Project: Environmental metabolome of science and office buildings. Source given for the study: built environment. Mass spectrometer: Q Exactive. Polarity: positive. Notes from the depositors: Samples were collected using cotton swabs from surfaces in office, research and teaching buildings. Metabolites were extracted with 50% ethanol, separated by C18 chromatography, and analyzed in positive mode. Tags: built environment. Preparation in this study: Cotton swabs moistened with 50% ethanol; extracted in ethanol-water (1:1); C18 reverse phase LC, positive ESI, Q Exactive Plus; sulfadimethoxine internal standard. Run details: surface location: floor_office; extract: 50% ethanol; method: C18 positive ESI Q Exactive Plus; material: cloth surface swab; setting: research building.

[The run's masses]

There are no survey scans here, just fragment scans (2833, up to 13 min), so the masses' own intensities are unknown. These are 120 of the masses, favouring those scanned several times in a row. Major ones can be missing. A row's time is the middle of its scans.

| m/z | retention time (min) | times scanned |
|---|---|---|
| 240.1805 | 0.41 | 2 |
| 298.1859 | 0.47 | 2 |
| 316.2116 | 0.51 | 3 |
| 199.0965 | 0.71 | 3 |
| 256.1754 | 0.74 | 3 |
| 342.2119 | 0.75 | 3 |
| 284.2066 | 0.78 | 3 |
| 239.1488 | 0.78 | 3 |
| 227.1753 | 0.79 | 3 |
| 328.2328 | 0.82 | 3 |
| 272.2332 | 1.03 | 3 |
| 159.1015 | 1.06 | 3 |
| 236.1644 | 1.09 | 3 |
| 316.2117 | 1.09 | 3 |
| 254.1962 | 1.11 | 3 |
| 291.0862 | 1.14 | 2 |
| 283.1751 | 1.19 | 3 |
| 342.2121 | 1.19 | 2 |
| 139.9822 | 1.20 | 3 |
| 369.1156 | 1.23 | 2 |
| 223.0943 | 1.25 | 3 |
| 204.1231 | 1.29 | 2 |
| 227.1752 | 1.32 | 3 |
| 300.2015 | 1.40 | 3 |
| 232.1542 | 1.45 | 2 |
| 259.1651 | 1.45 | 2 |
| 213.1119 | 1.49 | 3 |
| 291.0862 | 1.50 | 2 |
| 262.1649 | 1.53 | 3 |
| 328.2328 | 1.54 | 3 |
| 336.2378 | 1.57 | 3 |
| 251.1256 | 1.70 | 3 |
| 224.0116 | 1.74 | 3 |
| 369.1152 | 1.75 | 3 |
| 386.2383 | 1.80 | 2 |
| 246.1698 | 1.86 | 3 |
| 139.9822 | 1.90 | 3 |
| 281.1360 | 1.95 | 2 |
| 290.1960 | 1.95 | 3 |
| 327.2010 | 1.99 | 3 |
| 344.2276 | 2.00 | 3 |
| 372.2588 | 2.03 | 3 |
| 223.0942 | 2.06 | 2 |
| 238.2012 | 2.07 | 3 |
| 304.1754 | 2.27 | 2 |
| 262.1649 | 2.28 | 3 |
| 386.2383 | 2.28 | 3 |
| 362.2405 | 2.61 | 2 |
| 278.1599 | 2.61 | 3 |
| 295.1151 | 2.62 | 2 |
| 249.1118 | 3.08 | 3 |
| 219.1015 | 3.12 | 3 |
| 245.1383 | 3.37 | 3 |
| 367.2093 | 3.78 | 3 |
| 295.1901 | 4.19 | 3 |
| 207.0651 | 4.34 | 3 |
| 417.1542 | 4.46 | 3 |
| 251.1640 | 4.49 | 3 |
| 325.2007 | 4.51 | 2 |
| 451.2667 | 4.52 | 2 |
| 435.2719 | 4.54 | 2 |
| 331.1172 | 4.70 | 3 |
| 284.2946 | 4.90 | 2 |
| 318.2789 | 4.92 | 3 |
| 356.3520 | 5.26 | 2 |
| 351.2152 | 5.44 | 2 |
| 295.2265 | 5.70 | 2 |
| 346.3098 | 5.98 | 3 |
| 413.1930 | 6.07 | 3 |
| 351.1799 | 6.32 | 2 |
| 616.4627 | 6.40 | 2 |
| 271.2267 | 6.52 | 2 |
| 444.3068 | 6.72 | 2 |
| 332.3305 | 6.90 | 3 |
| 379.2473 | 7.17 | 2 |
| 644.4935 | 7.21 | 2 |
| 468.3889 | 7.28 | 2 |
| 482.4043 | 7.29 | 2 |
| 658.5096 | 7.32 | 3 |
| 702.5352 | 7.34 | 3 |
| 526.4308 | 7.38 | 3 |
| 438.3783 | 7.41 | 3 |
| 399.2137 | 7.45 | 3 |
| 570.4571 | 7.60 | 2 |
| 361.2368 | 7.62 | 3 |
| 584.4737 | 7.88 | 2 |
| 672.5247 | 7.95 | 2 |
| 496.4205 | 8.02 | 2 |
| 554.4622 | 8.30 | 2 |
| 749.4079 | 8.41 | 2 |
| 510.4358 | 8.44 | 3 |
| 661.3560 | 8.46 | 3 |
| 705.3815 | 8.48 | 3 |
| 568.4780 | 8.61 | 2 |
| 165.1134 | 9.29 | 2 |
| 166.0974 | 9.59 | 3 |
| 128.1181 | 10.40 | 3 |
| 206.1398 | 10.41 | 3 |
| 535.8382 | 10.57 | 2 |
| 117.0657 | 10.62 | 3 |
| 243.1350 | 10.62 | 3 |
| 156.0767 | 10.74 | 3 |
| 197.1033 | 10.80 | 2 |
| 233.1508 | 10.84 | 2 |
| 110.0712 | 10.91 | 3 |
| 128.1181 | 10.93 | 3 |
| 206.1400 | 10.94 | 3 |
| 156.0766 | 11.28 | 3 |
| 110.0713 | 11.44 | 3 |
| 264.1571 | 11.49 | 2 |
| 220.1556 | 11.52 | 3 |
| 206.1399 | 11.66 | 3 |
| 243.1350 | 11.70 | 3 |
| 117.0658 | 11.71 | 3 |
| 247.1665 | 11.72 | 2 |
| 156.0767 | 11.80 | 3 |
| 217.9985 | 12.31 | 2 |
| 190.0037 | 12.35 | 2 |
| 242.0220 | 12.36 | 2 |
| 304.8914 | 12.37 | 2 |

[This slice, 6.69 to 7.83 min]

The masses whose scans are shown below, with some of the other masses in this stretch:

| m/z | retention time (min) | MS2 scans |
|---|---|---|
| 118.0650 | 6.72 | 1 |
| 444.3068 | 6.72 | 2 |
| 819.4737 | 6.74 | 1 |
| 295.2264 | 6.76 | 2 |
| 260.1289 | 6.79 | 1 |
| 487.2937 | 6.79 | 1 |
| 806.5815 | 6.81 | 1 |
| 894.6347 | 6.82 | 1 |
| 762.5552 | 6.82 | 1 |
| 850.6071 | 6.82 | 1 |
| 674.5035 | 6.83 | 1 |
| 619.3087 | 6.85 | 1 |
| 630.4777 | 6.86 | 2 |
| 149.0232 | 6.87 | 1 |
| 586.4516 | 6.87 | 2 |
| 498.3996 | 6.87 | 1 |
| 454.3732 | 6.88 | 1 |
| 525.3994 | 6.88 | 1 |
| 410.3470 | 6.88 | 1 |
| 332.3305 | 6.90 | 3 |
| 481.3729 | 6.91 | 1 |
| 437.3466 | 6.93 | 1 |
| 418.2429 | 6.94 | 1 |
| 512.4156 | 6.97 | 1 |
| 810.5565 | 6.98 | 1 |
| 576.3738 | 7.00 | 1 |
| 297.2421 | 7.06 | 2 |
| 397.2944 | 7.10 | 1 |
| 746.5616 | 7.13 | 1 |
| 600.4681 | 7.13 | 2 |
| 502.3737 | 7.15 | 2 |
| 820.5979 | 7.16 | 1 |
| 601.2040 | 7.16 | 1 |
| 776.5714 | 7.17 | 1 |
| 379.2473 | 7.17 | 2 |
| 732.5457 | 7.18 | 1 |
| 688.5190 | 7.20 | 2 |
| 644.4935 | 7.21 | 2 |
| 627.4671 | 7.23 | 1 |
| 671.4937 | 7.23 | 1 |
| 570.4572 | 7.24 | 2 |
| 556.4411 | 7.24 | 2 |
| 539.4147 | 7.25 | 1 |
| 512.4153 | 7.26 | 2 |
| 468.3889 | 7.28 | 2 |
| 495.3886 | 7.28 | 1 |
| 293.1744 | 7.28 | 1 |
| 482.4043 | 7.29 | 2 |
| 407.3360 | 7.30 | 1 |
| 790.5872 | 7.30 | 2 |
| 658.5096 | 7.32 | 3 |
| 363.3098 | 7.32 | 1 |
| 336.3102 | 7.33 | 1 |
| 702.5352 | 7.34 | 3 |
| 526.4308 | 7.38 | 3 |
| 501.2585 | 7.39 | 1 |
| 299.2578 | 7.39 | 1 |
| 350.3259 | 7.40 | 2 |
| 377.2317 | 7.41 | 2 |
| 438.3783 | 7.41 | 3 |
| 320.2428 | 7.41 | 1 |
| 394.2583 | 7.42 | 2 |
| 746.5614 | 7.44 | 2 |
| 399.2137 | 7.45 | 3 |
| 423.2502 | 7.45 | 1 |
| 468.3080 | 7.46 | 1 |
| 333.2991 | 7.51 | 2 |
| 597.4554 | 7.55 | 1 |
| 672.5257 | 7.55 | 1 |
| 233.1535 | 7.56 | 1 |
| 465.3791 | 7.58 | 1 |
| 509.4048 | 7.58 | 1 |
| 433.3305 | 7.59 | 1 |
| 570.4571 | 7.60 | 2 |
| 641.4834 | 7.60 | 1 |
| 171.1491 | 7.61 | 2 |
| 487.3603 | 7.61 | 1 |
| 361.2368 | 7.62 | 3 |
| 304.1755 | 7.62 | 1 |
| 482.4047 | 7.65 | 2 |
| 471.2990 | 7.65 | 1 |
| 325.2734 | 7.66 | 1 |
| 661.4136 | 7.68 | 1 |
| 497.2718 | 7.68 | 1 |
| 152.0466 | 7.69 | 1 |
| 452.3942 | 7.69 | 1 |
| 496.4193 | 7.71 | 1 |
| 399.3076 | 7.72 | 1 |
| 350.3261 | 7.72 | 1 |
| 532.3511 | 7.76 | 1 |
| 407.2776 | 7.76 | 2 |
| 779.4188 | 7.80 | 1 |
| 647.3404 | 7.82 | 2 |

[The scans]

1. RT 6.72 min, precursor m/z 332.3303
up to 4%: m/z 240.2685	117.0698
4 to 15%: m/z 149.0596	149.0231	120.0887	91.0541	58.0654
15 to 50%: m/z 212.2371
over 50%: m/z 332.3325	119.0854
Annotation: Likely dodecyl-[(4-ethylphenyl)methyl]-dimethylazanium, CCCCCCCCCCCC[N+](C)(C)Cc1ccc(CC)cc1 or a close isomer (C23H42N, [M]+). Confidence 0.72.
Annotated peaks: 332.3325 precursor; 212.2371 C14H30N+; 119.0854 C9H11+; 91.0541 C7H7+; 58.0654 C3H8N+

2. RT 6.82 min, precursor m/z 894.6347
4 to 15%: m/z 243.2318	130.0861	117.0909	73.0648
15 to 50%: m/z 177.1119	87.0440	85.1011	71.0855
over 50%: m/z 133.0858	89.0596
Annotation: [M+NH4]+ of C43H88O17; a weak lead is CCCCCCCCCCCOCCOCCOCCOCCOCCOCCOCCOCCOCCOCCOCCOCCOCCOCCOCCOCCO or something close to it. Confidence 0.69.
Annotated peaks: 243.2318 C15H31O2+; 177.1119 C8H17O4+; 133.0858 C6H13O3+; 117.0909 C6H13O2+; 89.0596 C4H9O2+; 87.0440 C4H7O2+; 85.1011 C6H13+; 73.0648 C4H9O+; 71.0855 C5H11+

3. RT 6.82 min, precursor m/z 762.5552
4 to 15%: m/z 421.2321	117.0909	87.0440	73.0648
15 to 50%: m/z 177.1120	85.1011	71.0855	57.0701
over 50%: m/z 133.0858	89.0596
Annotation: Likely formula C37H76O14 ([M+NH4]+, ion C37H80NO14+). Confidence 0.88. Likely class: Organooxygen compounds.
Annotated peaks: 177.1120 C8H17O4+; 133.0858 C6H13O3+; 117.0909 C6H13O2+; 89.0596 C4H9O2+; 87.0440 C4H7O2+; 85.1011 C6H13+; 73.0648 C4H9O+; 71.0855 C5H11+; 57.0701 C4H9+
Candidates for C37H76O14 [M+NH4]+, with the chance of each: CCCCCCCCCCCOCCOCCOCCOCCOCCOCCOCCOCCOCCOCCOCCOCCOCCO: 0.46; not listed: 0.54

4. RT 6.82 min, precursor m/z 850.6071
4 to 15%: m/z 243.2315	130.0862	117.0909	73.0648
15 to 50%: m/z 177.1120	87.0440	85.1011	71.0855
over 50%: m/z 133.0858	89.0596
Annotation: [M+NH4]+ of C41H84O16; a weak lead is CCCCCCCCCCCOCCOCCOCCOCCOCCOCCOCCOCCOCCOCCOCCOCCOCCOCCOCCO or something close to it. Confidence 0.52. Likely class: Organooxygen compounds.
Annotated peaks: 243.2315 C15H31O2+; 177.1120 C8H17O4+; 133.0858 C6H13O3+; 117.0909 C6H13O2+; 89.0596 C4H9O2+; 87.0440 C4H7O2+; 85.1011 C6H13+; 73.0648 C4H9O+; 71.0855 C5H11+
Candidates for C41H84O16 [M+NH4]+, with the chance of each: CCCCCCCCCCCOCCOCCOCCOCCOCCOCCOCCOCCOCCOCCOCCOCCOCCOCCOCCO: 0.40; not listed: 0.60

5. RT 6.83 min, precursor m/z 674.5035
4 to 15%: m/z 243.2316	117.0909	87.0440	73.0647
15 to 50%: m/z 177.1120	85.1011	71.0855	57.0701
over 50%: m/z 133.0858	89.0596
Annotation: [M+NH4]+ of C33H68O12; a weak lead is CCCCCCCCCCCOCCOCCOCCOCCOCCOCCOCCOCCOCCOCCOCCO or something close to it. Confidence 0.65. Likely class: Organooxygen compounds.
Annotated peaks: 243.2316 C15H31O2+; 177.1120 C8H17O4+; 133.0858 C6H13O3+; 117.0909 C6H13O2+; 89.0596 C4H9O2+; 87.0440 C4H7O2+; 85.1011 C6H13+; 73.0647 C4H9O+; 71.0855 C5H11+; 57.0701 C4H9+

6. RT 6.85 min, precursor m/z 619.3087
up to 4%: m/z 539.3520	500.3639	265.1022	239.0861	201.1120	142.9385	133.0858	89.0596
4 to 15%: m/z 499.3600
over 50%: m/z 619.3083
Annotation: Neutral losses: SO3 to 539.3520. Low-mass fragments fit 133.0858 C6H13O3+, 89.0596 C4H9O2+.

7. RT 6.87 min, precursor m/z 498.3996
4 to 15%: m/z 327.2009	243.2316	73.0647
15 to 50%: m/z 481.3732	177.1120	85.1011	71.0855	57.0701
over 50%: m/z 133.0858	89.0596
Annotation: [M+NH4]+ of C25H52O8; a weak lead is CCCCCCCCCCCOCCOCCOCCOCCOCCOCCOCCO or something close to it. Confidence 0.55. Likely class: Organooxygen compounds.
Annotated peaks: 481.3732 C25H53O8+ (NH3 lost); 327.2009 C14H31O8+; 243.2316 C15H31O2+; 177.1120 C8H17O4+; 133.0858 C6H13O3+; 89.0596 C4H9O2+; 85.1011 C6H13+; 73.0647 C4H9O+; 71.0855 C5H11+; 57.0701 C4H9+

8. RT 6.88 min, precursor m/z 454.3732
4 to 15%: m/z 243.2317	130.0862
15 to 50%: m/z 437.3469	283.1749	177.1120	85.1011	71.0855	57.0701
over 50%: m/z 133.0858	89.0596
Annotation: [M+NH4]+ of C23H48O7; a weak lead is CCCCCCCCCCCOCCOCCOCCOCCOCCOCCO or something close to it. Confidence 0.67. Likely class: Organooxygen compounds.
Annotated peaks: 437.3469 C23H49O7+ (NH3 lost); 283.1749 C12H27O7+; 243.2317 C15H31O2+; 177.1120 C8H17O4+; 133.0858 C6H13O3+; 89.0596 C4H9O2+; 85.1011 C6H13+; 71.0855 C5H11+; 57.0701 C4H9+

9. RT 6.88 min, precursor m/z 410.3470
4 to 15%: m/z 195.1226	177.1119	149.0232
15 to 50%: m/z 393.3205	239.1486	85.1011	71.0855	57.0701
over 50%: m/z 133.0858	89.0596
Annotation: [M+NH4]+ of C21H44O6; a weak lead is 2-[2-[2-[2-(2-undecoxyethoxy)ethoxy]ethoxy]ethoxy]ethanol, CCCCCCCCCCCOCCOCCOCCOCCOCCO or something close to it. Confidence 0.56.
Annotated peaks: 393.3205 C21H45O6+ (NH3 lost); 239.1486 C10H23O6+; 195.1226 C8H19O5+; 85.1011 C6H13+; 71.0855 C5H11+; 57.0701 C4H9+

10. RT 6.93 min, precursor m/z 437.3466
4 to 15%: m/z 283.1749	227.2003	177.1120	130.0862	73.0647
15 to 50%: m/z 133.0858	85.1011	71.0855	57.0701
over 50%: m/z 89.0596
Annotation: Elutes with scan 8, and the two masses fit one molecule, C23H48O7, as [M+NH4]+ there and [M+H]+ here. [M+H]+ of C23H48O7; a weak lead is CCCCCCCCCCCOCCOCCOCCOCCOCCOCCO or something close to it. Confidence 0.60. Likely class: Organooxygen compounds.
Annotated peaks: 283.1749 C12H27O7+; 227.2003 C14H27O2+; 177.1120 C8H17O4+; 133.0858 C6H13O3+; 89.0596 C4H9O2+; 85.1011 C6H13+; 73.0647 C4H9O+; 71.0855 C5H11+; 57.0701 C4H9+

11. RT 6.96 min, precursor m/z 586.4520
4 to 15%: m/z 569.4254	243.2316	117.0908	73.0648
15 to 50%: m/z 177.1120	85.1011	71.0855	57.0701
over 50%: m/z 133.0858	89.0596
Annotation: The ion is C29H64NO10+. Confidence 1.00. Likely class: Organooxygen compounds.
Annotated peaks: 569.4254 C29H61O10+ (NH3 lost); 243.2316 C15H31O2+; 177.1120 C8H17O4+; 133.0858 C6H13O3+; 117.0908 C6H13O2+; 89.0596 C4H9O2+; 85.1011 C6H13+; 73.0648 C4H9O+; 71.0855 C5H11+; 57.0701 C4H9+

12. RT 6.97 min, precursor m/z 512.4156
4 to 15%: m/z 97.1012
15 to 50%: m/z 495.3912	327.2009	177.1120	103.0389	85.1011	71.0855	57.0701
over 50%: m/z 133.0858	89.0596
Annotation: The ion is C26H58NO8+. Confidence 1.00.
Annotated peaks: 327.2009 C14H31O8+; 177.1120 C8H17O4+; 133.0858 C6H13O3+; 103.0389 C4H7O3+; 97.1012 C7H13+; 89.0596 C4H9O2+; 85.1011 C6H13+; 71.0855 C5H11+; 57.0701 C4H9+

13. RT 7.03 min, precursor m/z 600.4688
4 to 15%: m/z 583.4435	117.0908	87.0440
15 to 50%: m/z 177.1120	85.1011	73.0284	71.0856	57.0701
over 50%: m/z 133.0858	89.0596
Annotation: The ion is C30H66NO10+. Confidence 1.00. Likely class: Organooxygen compounds.
Annotated peaks: 177.1120 C8H17O4+; 133.0858 C6H13O3+; 117.0908 C6H13O2+; 89.0596 C4H9O2+; 87.0440 C4H7O2+; 85.1011 C6H13+; 73.0284 C3H5O2+; 71.0856 C5H11+; 57.0701 C4H9+

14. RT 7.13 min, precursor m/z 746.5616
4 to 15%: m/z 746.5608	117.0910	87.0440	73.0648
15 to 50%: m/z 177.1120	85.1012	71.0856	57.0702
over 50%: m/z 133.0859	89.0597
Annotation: Likely formula C37H76O13 ([M+NH4]+, ion C37H80NO13+). Confidence 0.97. Likely class: Organooxygen compounds.
Annotated peaks: 746.5608 precursor; 177.1120 C8H17O4+; 133.0859 C6H13O3+; 117.0910 C6H13O2+; 89.0597 C4H9O2+; 87.0440 C4H7O2+; 85.1012 C6H13+; 73.0648 C4H9O+; 71.0856 C5H11+; 57.0702 C4H9+

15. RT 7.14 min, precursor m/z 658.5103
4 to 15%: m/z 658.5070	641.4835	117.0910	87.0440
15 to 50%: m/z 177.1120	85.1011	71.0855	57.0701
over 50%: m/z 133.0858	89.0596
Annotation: The ion is C33H72NO11+. Confidence 1.00.
Annotated peaks: 658.5070 precursor; 641.4835 C33H69O11+ (NH3 lost); 177.1120 C8H17O4+; 133.0858 C6H13O3+; 117.0910 C6H13O2+; 89.0596 C4H9O2+; 87.0440 C4H7O2+; 85.1011 C6H13+; 71.0855 C5H11+; 57.0701 C4H9+

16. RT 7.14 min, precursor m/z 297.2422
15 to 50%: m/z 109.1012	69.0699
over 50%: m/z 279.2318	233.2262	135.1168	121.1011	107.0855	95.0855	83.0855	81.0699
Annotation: The ion is C18H33O3+. Confidence 1.00.
Annotated peaks: 279.2318 C18H31O2+ (H2O lost); 233.2262 C17H29+ (CH2O2 + H2O lost); 135.1168 C10H15+; 121.1011 C9H13+; 109.1012 C8H13+; 107.0855 C8H11+; 95.0855 C7H11+; 83.0855 C6H11+; 81.0699 C6H9+; 69.0699 C5H9+

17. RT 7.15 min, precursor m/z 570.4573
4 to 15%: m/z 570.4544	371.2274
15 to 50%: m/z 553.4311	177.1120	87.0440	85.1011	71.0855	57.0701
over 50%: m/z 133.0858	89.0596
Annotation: The ion is C29H64NO9+. Confidence 1.00. Likely class: Organooxygen compounds.
Annotated peaks: 570.4544 precursor; 553.4311 C29H61O9+ (NH3 lost); 371.2274 C16H35O9+; 177.1120 C8H17O4+; 133.0858 C6H13O3+; 89.0596 C4H9O2+; 87.0440 C4H7O2+; 85.1011 C6H13+; 71.0855 C5H11+; 57.0701 C4H9+

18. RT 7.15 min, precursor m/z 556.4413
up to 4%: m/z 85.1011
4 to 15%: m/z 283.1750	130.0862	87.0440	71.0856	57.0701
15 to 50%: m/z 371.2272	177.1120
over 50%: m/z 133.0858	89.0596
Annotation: The ion is C28H62NO9+. Confidence 1.00. Likely class: Organooxygen compounds.
Annotated peaks: 371.2272 C16H35O9+; 283.1750 C12H27O7+; 177.1120 C8H17O4+; 133.0858 C6H13O3+; 89.0596 C4H9O2+; 87.0440 C4H7O2+; 71.0856 C5H11+; 57.0701 C4H9+

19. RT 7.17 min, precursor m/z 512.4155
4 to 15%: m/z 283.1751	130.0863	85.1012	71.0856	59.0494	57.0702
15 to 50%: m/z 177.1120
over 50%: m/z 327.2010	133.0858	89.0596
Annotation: The ion is C26H58NO8+. Confidence 0.99.
Annotated peaks: 327.2010 C14H31O8+; 283.1751 C12H27O7+; 177.1120 C8H17O4+; 133.0858 C6H13O3+; 89.0596 C4H9O2+; 85.1012 C6H13+; 71.0856 C5H11+; 59.0494 C3H7O+; 57.0702 C4H9+

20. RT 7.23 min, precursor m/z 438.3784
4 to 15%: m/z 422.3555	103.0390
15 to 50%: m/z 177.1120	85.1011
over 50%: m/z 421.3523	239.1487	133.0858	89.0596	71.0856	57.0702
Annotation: Likely formula C23H48O6 ([M+NH4]+, ion C23H52NO6+). Confidence 0.98. Likely class: Organooxygen compounds.
Annotated peaks: 421.3523 C23H49O6+ (NH3 lost); 239.1487 C10H23O6+; 103.0390 C4H7O3+; 85.1011 C6H13+; 71.0856 C5H11+; 57.0702 C4H9+

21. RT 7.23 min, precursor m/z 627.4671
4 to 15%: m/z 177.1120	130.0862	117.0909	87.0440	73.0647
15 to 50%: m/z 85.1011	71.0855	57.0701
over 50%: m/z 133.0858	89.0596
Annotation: [M+H]+ of C32H66O11; a weak lead is CCCCCCCCCCCCOCCOCCOCCOCCOCCOCCOCCOCCOCCOCCO or something close to it. Confidence 0.50.
Annotated peaks: 177.1120 C8H17O4+; 133.0858 C6H13O3+; 117.0909 C6H13O2+; 89.0596 C4H9O2+; 87.0440 C4H7O2+; 85.1011 C6H13+; 73.0647 C4H9O+; 71.0855 C5H11+; 57.0701 C4H9+

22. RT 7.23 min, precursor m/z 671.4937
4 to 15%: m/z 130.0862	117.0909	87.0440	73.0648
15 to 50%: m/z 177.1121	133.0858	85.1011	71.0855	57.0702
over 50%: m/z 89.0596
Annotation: [M+H]+ of C34H70O12; a weak lead is CCCCCCCCCCCCOCCOCCOCCOCCOCCOCCOCCOCCOCCOCCOCCO or something close to it. Confidence 0.51. Likely class: Organooxygen compounds.
Annotated peaks: 177.1121 C8H17O4+; 133.0858 C6H13O3+; 117.0909 C6H13O2+; 89.0596 C4H9O2+; 87.0440 C4H7O2+; 85.1011 C6H13+; 73.0648 C4H9O+; 71.0855 C5H11+; 57.0702 C4H9+

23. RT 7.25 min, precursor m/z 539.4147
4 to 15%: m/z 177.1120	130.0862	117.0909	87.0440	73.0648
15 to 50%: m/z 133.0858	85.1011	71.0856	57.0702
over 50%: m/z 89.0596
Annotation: Likely Octaethylene glycol monododecyl ether, CCCCCCCCCCCCOCCOCCOCCOCCOCCOCCOCCOCCO or a close isomer (C28H58O9, [M+H]+). Confidence 0.71. Likely class: Organooxygen compounds.
Annotated peaks: 177.1120 C8H17O4+; 133.0858 C6H13O3+; 117.0909 C6H13O2+; 89.0596 C4H9O2+; 87.0440 C4H7O2+; 85.1011 C6H13+; 73.0648 C4H9O+; 71.0856 C5H11+; 57.0702 C4H9+

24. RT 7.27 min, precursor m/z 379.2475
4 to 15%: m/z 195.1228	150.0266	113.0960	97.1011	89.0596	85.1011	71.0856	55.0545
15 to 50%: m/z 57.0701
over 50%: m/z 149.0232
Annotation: Likely formula C22H34O5 ([M+H]+, ion C22H35O5+). Confidence 0.96.
Annotated peaks: 195.1228 C8H19O5+; 149.0232 C8H5O3+; 113.0960 C7H13O+; 97.1011 C7H13+; 85.1011 C6H13+; 71.0856 C5H11+; 57.0701 C4H9+; 55.0545 C4H7+

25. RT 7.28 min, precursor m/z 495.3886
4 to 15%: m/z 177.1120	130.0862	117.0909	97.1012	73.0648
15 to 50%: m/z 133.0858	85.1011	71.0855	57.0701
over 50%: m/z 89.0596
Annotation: [M+H]+ of C26H54O8; a weak lead is Dodecylheptaglycol, CCCCCCCCCCCCOCCOCCOCCOCCOCCOCCOCCO or something close to it. Confidence 0.50. Likely class: Organooxygen compounds.
Annotated peaks: 177.1120 C8H17O4+; 133.0858 C6H13O3+; 117.0909 C6H13O2+; 97.1012 C7H13+; 89.0596 C4H9O2+; 85.1011 C6H13+; 73.0648 C4H9O+; 71.0855 C5H11+; 57.0701 C4H9+

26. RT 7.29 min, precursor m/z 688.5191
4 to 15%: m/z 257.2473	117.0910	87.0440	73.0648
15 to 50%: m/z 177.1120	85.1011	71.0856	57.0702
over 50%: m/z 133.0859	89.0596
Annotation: Appears at about the same time as scan 22, and the two masses fit one molecule, C34H70O12, as [M+H]+ there and [M+NH4]+ here. That would make the ion C34H74NO12+.
Annotated peaks: 257.2473 C16H33O2+; 177.1120 C8H17O4+; 133.0859 C6H13O3+; 117.0910 C6H13O2+; 89.0596 C4H9O2+; 87.0440 C4H7O2+; 85.1011 C6H13+; 73.0648 C4H9O+; 71.0856 C5H11+; 57.0702 C4H9+

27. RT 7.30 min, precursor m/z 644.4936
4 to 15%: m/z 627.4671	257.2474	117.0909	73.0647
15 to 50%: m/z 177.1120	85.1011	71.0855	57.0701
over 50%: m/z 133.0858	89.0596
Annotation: Appears at about the same time as scan 21, and together they fit one molecule, C32H66O11, as [M+H]+ there and [M+NH4]+ here. So this ion is probably C32H70NO11+.
Annotated peaks: 627.4671 C32H67O11+ (NH3 lost); 257.2474 C16H33O2+; 177.1120 C8H17O4+; 133.0858 C6H13O3+; 117.0909 C6H13O2+; 89.0596 C4H9O2+; 85.1011 C6H13+; 73.0647 C4H9O+; 71.0855 C5H11+; 57.0701 C4H9+

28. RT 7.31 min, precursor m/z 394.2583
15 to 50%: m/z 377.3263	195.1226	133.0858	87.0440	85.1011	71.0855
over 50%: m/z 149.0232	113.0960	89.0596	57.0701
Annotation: Likely formula C22H32O5 ([M+NH4]+, ion C22H36NO5+). Confidence 0.82.
Annotated peaks: 195.1226 C8H19O5+; 149.0232 C8H5O3+; 113.0960 C7H13O+; 87.0440 C4H7O2+; 85.1011 C6H13+; 71.0855 C5H11+; 57.0701 C4H9+

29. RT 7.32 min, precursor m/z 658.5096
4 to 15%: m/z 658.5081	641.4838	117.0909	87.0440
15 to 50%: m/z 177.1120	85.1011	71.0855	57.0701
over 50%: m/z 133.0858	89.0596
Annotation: The ion is C33H72NO11+. Confidence 1.00. Likely class: Organooxygen compounds.
Annotated peaks: 658.5081 precursor; 641.4838 C33H69O11+ (NH3 lost); 177.1120 C8H17O4+; 133.0858 C6H13O3+; 117.0909 C6H13O2+; 89.0596 C4H9O2+; 87.0440 C4H7O2+; 85.1011 C6H13+; 71.0855 C5H11+; 57.0701 C4H9+

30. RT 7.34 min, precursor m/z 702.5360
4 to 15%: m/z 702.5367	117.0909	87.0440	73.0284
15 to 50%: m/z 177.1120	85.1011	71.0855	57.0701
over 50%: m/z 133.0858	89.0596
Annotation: Likely formula C35H72O12 ([M+NH4]+, ion C35H76NO12+). Confidence 0.95. Likely class: Organooxygen compounds.
Annotated peaks: 702.5367 precursor; 177.1120 C8H17O4+; 133.0858 C6H13O3+; 117.0909 C6H13O2+; 89.0596 C4H9O2+; 87.0440 C4H7O2+; 85.1011 C6H13+; 73.0284 C3H5O2+; 71.0855 C5H11+; 57.0701 C4H9+

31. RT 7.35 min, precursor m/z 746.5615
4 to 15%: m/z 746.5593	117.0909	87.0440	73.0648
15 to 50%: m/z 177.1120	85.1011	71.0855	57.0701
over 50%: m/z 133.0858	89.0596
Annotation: Likely formula C37H76O13 ([M+NH4]+, ion C37H80NO13+). Confidence 0.97. Likely class: Organooxygen compounds.
Annotated peaks: 746.5593 precursor; 177.1120 C8H17O4+; 133.0858 C6H13O3+; 117.0909 C6H13O2+; 89.0596 C4H9O2+; 87.0440 C4H7O2+; 85.1011 C6H13+; 73.0648 C4H9O+; 71.0855 C5H11+; 57.0701 C4H9+

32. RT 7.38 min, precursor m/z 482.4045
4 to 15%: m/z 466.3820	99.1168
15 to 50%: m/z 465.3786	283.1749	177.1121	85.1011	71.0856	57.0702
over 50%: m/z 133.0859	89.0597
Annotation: Likely formula C25H52O7 ([M+NH4]+, ion C25H56NO7+). Confidence 1.00. Likely class: Organooxygen compounds.
Annotated peaks: 465.3786 C25H53O7+ (NH3 lost); 283.1749 C12H27O7+; 99.1168 C7H15+; 85.1011 C6H13+; 71.0856 C5H11+; 57.0702 C4H9+

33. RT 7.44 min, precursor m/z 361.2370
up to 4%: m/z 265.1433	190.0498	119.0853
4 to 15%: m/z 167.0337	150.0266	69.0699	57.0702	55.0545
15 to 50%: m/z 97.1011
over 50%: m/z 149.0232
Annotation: The ion is C22H33O4+. Confidence 1.00. Likely class: Benzene and substituted derivatives.
Annotated peaks: 167.0337 C8H7O4+; 149.0232 C8H5O3+; 97.1011 C7H13+; 69.0699 C5H9+; 57.0702 C4H9+; 55.0545 C4H7+

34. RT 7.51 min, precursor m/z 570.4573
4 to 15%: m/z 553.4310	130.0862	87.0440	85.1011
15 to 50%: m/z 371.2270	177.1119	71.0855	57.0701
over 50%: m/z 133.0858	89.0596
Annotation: The ion is C29H64NO9+. Confidence 0.97. Likely class: Organooxygen compounds.
Annotated peaks: 553.4310 C29H61O9+ (NH3 lost); 371.2270 C16H35O9+; 177.1119 C8H17O4+; 133.0858 C6H13O3+; 89.0596 C4H9O2+; 87.0440 C4H7O2+; 85.1011 C6H13+; 71.0855 C5H11+; 57.0701 C4H9+

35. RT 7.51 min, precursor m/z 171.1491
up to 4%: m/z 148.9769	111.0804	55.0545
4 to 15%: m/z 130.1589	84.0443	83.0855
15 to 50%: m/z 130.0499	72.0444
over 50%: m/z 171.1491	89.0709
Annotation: Likely formula C9H18N2O ([M+H]+, ion C9H19N2O+). Confidence 0.92.
Annotated peaks: 171.1491 precursor; 111.0804 C7H11O+ (C2H8N2 lost); 89.0709 C3H9N2O+ (C6H10 lost); 84.0443 C4H6NO+ (C5H13N lost); 83.0855 C6H11+ (C3H8N2O lost); 72.0444 C3H6NO+ (C6H13N lost); 55.0545 C4H7+
Candidates for C9H18N2O [M+H]+, with the chance of each: 3-Cyclohexyl-1,1-dimethylurea, CN(C)C(=O)NC1CCCCC1: 0.14; not listed: 0.86

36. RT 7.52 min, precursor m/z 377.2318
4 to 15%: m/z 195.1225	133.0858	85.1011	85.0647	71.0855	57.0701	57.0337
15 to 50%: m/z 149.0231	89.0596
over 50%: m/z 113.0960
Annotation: This mass peaks at the same time as that of scan 28, and together they fit one molecule, C22H32O5, as [M+NH4]+ there and [M+H]+ here. That would make the ion C22H33O5+.
Annotated peaks: 195.1225 C8H19O5+; 149.0231 C8H5O3+; 113.0960 C7H13O+; 85.1011 C6H13+; 85.0647 C5H9O+; 71.0855 C5H11+; 57.0701 C4H9+; 57.0337 C3H5O+

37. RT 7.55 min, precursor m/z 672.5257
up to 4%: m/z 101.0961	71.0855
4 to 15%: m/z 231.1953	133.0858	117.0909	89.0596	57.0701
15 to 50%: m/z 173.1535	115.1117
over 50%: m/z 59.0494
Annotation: Likely formula C34H70O11 ([M+NH4]+, ion C34H74NO11+). Confidence 0.99.
Annotated peaks: 231.1953 C13H27O3+; 173.1535 C10H21O2+; 133.0858 C6H13O3+; 117.0909 C6H13O2+; 115.1117 C7H15O+; 89.0596 C4H9O2+; 59.0494 C3H7O+; 57.0701 C4H9+
Candidates for C34H70O11 [M+NH4]+, with the chance of each: CCCCOC(C)COC(C)COC(C)COC(C)COC(C)COC(C)COC(C)COC(C)COC(C)COC(C)CO: 0.20; CCCCOCC(C)OCC(C)OCC(C)OCC(C)OCC(C)OCC(C)OCC(C)OCC(C)OCC(C)OCC(C)O (in silico): 0.18; not listed: 0.62

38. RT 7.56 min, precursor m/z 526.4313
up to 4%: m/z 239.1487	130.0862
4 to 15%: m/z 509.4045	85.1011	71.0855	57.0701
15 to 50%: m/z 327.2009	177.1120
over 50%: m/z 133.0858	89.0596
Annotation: Likely formula C27H56O8 ([M+NH4]+, ion C27H60NO8+). Confidence 0.98.
Annotated peaks: 509.4045 C27H57O8+ (NH3 lost); 327.2009 C14H31O8+; 85.1011 C6H13+; 71.0855 C5H11+; 57.0701 C4H9+
Candidates for C27H56O8 [M+NH4]+, with the chance of each: CCCCCCCCCCCCCOCCOCCOCCOCCOCCOCCOCCO: 0.19; CCCCCCCCCCCC(C)OCCOCCOCCOCCOCCOCCOCCO (in silico): 0.10; not listed: 0.71

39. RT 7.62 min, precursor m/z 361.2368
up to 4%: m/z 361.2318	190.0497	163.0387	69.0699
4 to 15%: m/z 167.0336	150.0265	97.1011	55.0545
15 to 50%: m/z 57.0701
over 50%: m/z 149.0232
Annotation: The ion is C22H33O4+. Confidence 1.00.
Annotated peaks: 167.0336 C8H7O4+; 149.0232 C8H5O3+; 97.1011 C7H13+; 57.0701 C4H9+; 55.0545 C4H7+

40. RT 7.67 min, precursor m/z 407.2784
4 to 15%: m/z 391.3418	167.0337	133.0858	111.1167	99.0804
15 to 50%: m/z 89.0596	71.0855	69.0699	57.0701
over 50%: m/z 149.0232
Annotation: Likely formula C24H38O5 ([M+H]+, ion C24H39O5+). Confidence 0.93. Likely class: Benzene and substituted derivatives.
Annotated peaks: 167.0337 C8H7O4+; 149.0232 C8H5O3+; 111.1167 C8H15+; 99.0804 C6H11O+; 71.0855 C5H11+; 69.0699 C5H9+; 57.0701 C4H9+

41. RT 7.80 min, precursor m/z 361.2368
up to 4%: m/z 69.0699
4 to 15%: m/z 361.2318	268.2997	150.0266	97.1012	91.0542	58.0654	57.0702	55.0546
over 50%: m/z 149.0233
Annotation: Likely formula C22H32O4 ([M+H]+, ion C22H33O4+). Confidence 0.84. Likely class: Benzene and substituted derivatives.
Annotated peaks: 149.0233 C8H5O3+; 97.1012 C7H13+; 91.0542 C7H7+; 57.0702 C4H9+; 55.0546 C4H7+

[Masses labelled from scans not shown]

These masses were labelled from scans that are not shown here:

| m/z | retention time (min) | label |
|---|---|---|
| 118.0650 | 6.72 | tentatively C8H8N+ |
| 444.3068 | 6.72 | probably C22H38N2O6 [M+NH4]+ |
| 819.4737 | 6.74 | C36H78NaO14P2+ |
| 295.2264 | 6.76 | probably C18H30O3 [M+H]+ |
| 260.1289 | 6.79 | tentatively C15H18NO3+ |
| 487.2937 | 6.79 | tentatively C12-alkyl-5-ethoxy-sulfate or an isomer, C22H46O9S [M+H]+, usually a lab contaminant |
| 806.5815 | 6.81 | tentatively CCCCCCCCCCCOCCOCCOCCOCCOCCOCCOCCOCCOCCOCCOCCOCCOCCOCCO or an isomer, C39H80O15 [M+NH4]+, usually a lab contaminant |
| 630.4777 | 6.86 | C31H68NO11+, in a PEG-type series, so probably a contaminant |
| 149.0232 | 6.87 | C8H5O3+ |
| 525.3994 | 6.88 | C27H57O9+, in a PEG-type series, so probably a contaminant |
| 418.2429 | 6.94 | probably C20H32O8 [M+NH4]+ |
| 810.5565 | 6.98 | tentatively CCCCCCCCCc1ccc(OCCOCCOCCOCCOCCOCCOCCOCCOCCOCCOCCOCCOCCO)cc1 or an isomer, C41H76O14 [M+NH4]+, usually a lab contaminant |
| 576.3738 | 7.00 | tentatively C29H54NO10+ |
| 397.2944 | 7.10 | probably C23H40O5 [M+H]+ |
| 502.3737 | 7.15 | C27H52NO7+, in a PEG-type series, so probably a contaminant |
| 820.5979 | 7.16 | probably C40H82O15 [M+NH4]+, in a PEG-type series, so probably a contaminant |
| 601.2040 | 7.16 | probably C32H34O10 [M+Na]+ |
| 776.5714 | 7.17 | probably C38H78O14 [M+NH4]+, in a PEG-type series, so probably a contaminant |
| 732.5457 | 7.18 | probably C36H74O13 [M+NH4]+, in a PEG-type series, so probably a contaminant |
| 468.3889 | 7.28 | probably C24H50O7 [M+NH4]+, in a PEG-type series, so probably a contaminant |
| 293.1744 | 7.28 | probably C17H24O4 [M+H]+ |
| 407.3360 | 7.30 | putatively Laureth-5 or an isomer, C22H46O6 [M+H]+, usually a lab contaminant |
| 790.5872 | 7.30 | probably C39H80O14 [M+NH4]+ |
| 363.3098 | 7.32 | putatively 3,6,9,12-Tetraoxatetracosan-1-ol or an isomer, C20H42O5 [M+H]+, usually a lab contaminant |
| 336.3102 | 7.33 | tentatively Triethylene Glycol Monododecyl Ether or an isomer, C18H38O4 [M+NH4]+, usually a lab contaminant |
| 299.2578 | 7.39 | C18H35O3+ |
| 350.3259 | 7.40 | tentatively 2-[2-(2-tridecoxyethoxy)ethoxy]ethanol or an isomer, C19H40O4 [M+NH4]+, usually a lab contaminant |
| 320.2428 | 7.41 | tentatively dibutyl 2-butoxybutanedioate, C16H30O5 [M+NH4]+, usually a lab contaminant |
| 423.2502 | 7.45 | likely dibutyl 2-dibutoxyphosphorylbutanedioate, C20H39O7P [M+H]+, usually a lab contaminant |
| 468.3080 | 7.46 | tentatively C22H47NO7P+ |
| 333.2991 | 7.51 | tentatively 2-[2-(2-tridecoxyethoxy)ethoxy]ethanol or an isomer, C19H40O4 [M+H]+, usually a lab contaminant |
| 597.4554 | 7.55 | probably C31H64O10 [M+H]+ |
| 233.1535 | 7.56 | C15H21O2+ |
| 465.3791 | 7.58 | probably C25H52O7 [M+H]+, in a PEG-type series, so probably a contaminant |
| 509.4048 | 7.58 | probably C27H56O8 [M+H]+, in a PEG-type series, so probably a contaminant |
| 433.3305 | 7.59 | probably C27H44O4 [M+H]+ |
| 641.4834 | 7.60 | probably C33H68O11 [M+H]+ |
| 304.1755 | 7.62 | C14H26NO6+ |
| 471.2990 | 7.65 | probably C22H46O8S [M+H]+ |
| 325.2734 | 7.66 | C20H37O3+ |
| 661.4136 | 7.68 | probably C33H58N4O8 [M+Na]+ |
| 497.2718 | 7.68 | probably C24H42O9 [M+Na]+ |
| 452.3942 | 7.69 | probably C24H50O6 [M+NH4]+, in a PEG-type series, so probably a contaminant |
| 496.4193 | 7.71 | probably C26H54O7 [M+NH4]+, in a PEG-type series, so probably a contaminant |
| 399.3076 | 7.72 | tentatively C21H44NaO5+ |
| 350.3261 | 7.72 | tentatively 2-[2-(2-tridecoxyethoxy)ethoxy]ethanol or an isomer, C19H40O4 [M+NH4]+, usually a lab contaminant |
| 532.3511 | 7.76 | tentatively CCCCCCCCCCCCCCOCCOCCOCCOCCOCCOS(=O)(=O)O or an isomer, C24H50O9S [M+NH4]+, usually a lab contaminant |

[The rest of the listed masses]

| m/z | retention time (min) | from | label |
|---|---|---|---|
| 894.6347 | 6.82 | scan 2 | tentatively CCCCCCCCCCCOCCOCCOCCOCCOCCOCCOCCOCCOCCOCCOCCOCCOCCOCCOCCOCCO or an isomer, C43H88O17 [M+NH4]+, usually a lab contaminant |
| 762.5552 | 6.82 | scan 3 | probably C37H76O14 [M+NH4]+, in a PEG-type series, so probably a contaminant |
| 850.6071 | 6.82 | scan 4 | tentatively CCCCCCCCCCCOCCOCCOCCOCCOCCOCCOCCOCCOCCOCCOCCOCCOCCOCCOCCO or an isomer, C41H84O16 [M+NH4]+, usually a lab contaminant |
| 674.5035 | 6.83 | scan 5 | tentatively CCCCCCCCCCCOCCOCCOCCOCCOCCOCCOCCOCCOCCOCCOCCO or an isomer, C33H68O12 [M+NH4]+, usually a lab contaminant |
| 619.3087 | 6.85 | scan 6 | not assigned |
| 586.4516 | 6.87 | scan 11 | C29H64NO10+, in a PEG-type series, so probably a contaminant |
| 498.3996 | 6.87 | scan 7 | tentatively CCCCCCCCCCCOCCOCCOCCOCCOCCOCCOCCO or an isomer, C25H52O8 [M+NH4]+, usually a lab contaminant |
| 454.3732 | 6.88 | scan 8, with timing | probably [M+NH4]+ of the molecule that gives 437.3466 (tentatively CCCCCCCCCCCOCCOCCOCCOCCOCCOCCO or an isomer), usually a lab contaminant |
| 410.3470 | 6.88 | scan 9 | tentatively 2-[2-[2-[2-(2-undecoxyethoxy)ethoxy]ethoxy]ethoxy]ethanol or an isomer, C21H44O6 [M+NH4]+, usually a lab contaminant |
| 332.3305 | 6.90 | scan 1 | likely dodecyl-[(4-ethylphenyl)methyl]-dimethylazanium or an isomer, C23H42N [M]+, usually a lab contaminant |
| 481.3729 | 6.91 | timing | probably [M+H]+ of the molecule that gives 498.3996 (tentatively CCCCCCCCCCCOCCOCCOCCOCCOCCOCCOCCO or an isomer), usually a lab contaminant |
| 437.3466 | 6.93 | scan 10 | tentatively CCCCCCCCCCCOCCOCCOCCOCCOCCOCCO or an isomer, C23H48O7 [M+H]+, usually a lab contaminant |
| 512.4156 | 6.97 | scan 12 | C26H58NO8+, in a PEG-type series, so probably a contaminant |
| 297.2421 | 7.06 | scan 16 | C18H33O3+ |
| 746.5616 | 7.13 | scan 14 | probably C37H76O13 [M+NH4]+ |
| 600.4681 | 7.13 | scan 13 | C30H66NO10+, in a PEG-type series, so probably a contaminant |
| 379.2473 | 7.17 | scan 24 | probably C22H34O5 [M+H]+ |
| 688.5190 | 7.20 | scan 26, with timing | probably [M+NH4]+ of the molecule that gives 671.4937 (C34H70O12), usually a lab contaminant |
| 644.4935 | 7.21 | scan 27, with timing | probably [M+NH4]+ of the molecule that gives 627.4671 (tentatively CCCCCCCCCCCCOCCOCCOCCOCCOCCOCCOCCOCCOCCOCCO or an isomer), usually a lab contaminant |
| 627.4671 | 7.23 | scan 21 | tentatively CCCCCCCCCCCCOCCOCCOCCOCCOCCOCCOCCOCCOCCOCCO or an isomer, C32H66O11 [M+H]+, usually a lab contaminant |
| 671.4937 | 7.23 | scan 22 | tentatively CCCCCCCCCCCCOCCOCCOCCOCCOCCOCCOCCOCCOCCOCCOCCO or an isomer, C34H70O12 [M+H]+, usually a lab contaminant |
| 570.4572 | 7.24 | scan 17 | C29H64NO9+, in a PEG-type series, so probably a contaminant |
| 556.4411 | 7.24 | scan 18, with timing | probably [M+NH4]+ of the molecule that gives 539.4147 (likely Octaethylene glycol monododecyl ether or an isomer), usually a lab contaminant |
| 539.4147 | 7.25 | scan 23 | likely Octaethylene glycol monododecyl ether or an isomer, C28H58O9 [M+H]+, usually a lab contaminant |
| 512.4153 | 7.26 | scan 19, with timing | probably [M+NH4]+ of the molecule that gives 495.3886 (tentatively Dodecylheptaglycol or an isomer), usually a lab contaminant |
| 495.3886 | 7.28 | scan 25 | tentatively Dodecylheptaglycol or an isomer, C26H54O8 [M+H]+, usually a lab contaminant |
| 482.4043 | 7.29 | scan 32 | probably C25H52O7 [M+NH4]+, in a PEG-type series, so probably a contaminant |
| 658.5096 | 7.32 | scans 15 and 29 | C33H72NO11+ |
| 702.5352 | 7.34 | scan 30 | probably C35H72O12 [M+NH4]+ |
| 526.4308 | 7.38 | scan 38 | probably C27H56O8 [M+NH4]+, in a PEG-type series, so probably a contaminant |
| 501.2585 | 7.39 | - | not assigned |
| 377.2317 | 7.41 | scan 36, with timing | probably [M+H]+ of the molecule that gives 394.2583 (C22H32O5) |
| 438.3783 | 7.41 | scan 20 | probably C23H48O6 [M+NH4]+, in a PEG-type series, so probably a contaminant |
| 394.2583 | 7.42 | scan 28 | probably C22H32O5 [M+NH4]+ |
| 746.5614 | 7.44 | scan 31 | probably C37H76O13 [M+NH4]+ |
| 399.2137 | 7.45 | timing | probably [M+Na]+ of the molecule that gives 394.2583 (C22H32O5) |
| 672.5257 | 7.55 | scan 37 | probably C34H70O11 [M+NH4]+, in a PEG-type series, so probably a contaminant |
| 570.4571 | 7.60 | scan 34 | C29H64NO9+, in a PEG-type series, so probably a contaminant |
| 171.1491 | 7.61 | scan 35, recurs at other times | probably C9H18N2O [M+H]+ (perhaps background, or a peak's tail) |
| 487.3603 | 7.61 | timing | probably [M+Na]+ of the molecule that gives 465.3791 (C25H52O7), in a PEG-type series, so probably a contaminant |
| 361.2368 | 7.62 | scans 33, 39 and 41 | probably C22H32O4 [M+H]+ |
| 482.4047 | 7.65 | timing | probably [M+NH4]+ of the molecule that gives 465.3791 (C25H52O7), in a PEG-type series, so probably a contaminant |
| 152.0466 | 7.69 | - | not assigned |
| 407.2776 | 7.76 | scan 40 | probably C24H38O5 [M+H]+ |
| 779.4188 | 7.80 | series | likely an ethoxylated polymer, one of a series with steps of C2H4O |
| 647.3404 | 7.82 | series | likely an ethoxylated polymer, one of a series with steps of C2H4O |

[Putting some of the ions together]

- At 6.87 min, 2 masses probably come from one molecule, tentatively CCCCCCCCCCCOCCOCCOCCOCCOCCOCCOCCO or an isomer (C25H52O8), usually a lab contaminant: 498.3996 [M+NH4]+ and 481.3729 [M+H]+.
- At 6.93 min, 2 masses probably come from one molecule, tentatively CCCCCCCCCCCOCCOCCOCCOCCOCCOCCO or an isomer (C23H48O7), usually a lab contaminant: 437.3466 [M+H]+ and 454.3732 [M+NH4]+.
- At 7.23 min, 2 masses probably come from one molecule, tentatively CCCCCCCCCCCCOCCOCCOCCOCCOCCOCCOCCOCCOCCOCCO or an isomer (C32H66O11), usually a lab contaminant: 627.4671 [M+H]+ and 644.4935 [M+NH4]+.
- At 7.23 min, 2 masses probably come from one molecule, tentatively CCCCCCCCCCCCOCCOCCOCCOCCOCCOCCOCCOCCOCCOCCOCCO or an isomer (C34H70O12), usually a lab contaminant: 671.4937 [M+H]+ and 688.5190 [M+NH4]+.
- At 7.25 min, 2 masses probably come from one molecule, likely Octaethylene glycol monododecyl ether or an isomer (C28H58O9), usually a lab contaminant: 539.4147 [M+H]+ and 556.4411 [M+NH4]+.
- At 7.28 min, 2 masses probably come from one molecule, tentatively Dodecylheptaglycol or an isomer (C26H54O8), usually a lab contaminant: 495.3886 [M+H]+ and 512.4153 [M+NH4]+.
- At 7.42 min, 3 masses probably come from one molecule, C22H32O5: 394.2583 [M+NH4]+, 377.2317 [M+H]+ and 399.2137 [M+Na]+.
- At 7.58 min, 3 masses probably come from one molecule, C25H52O7, in a PEG-type series, so probably a contaminant: 465.3791 [M+H]+, 487.3603 [M+Na]+ and 482.4047 [M+NH4]+.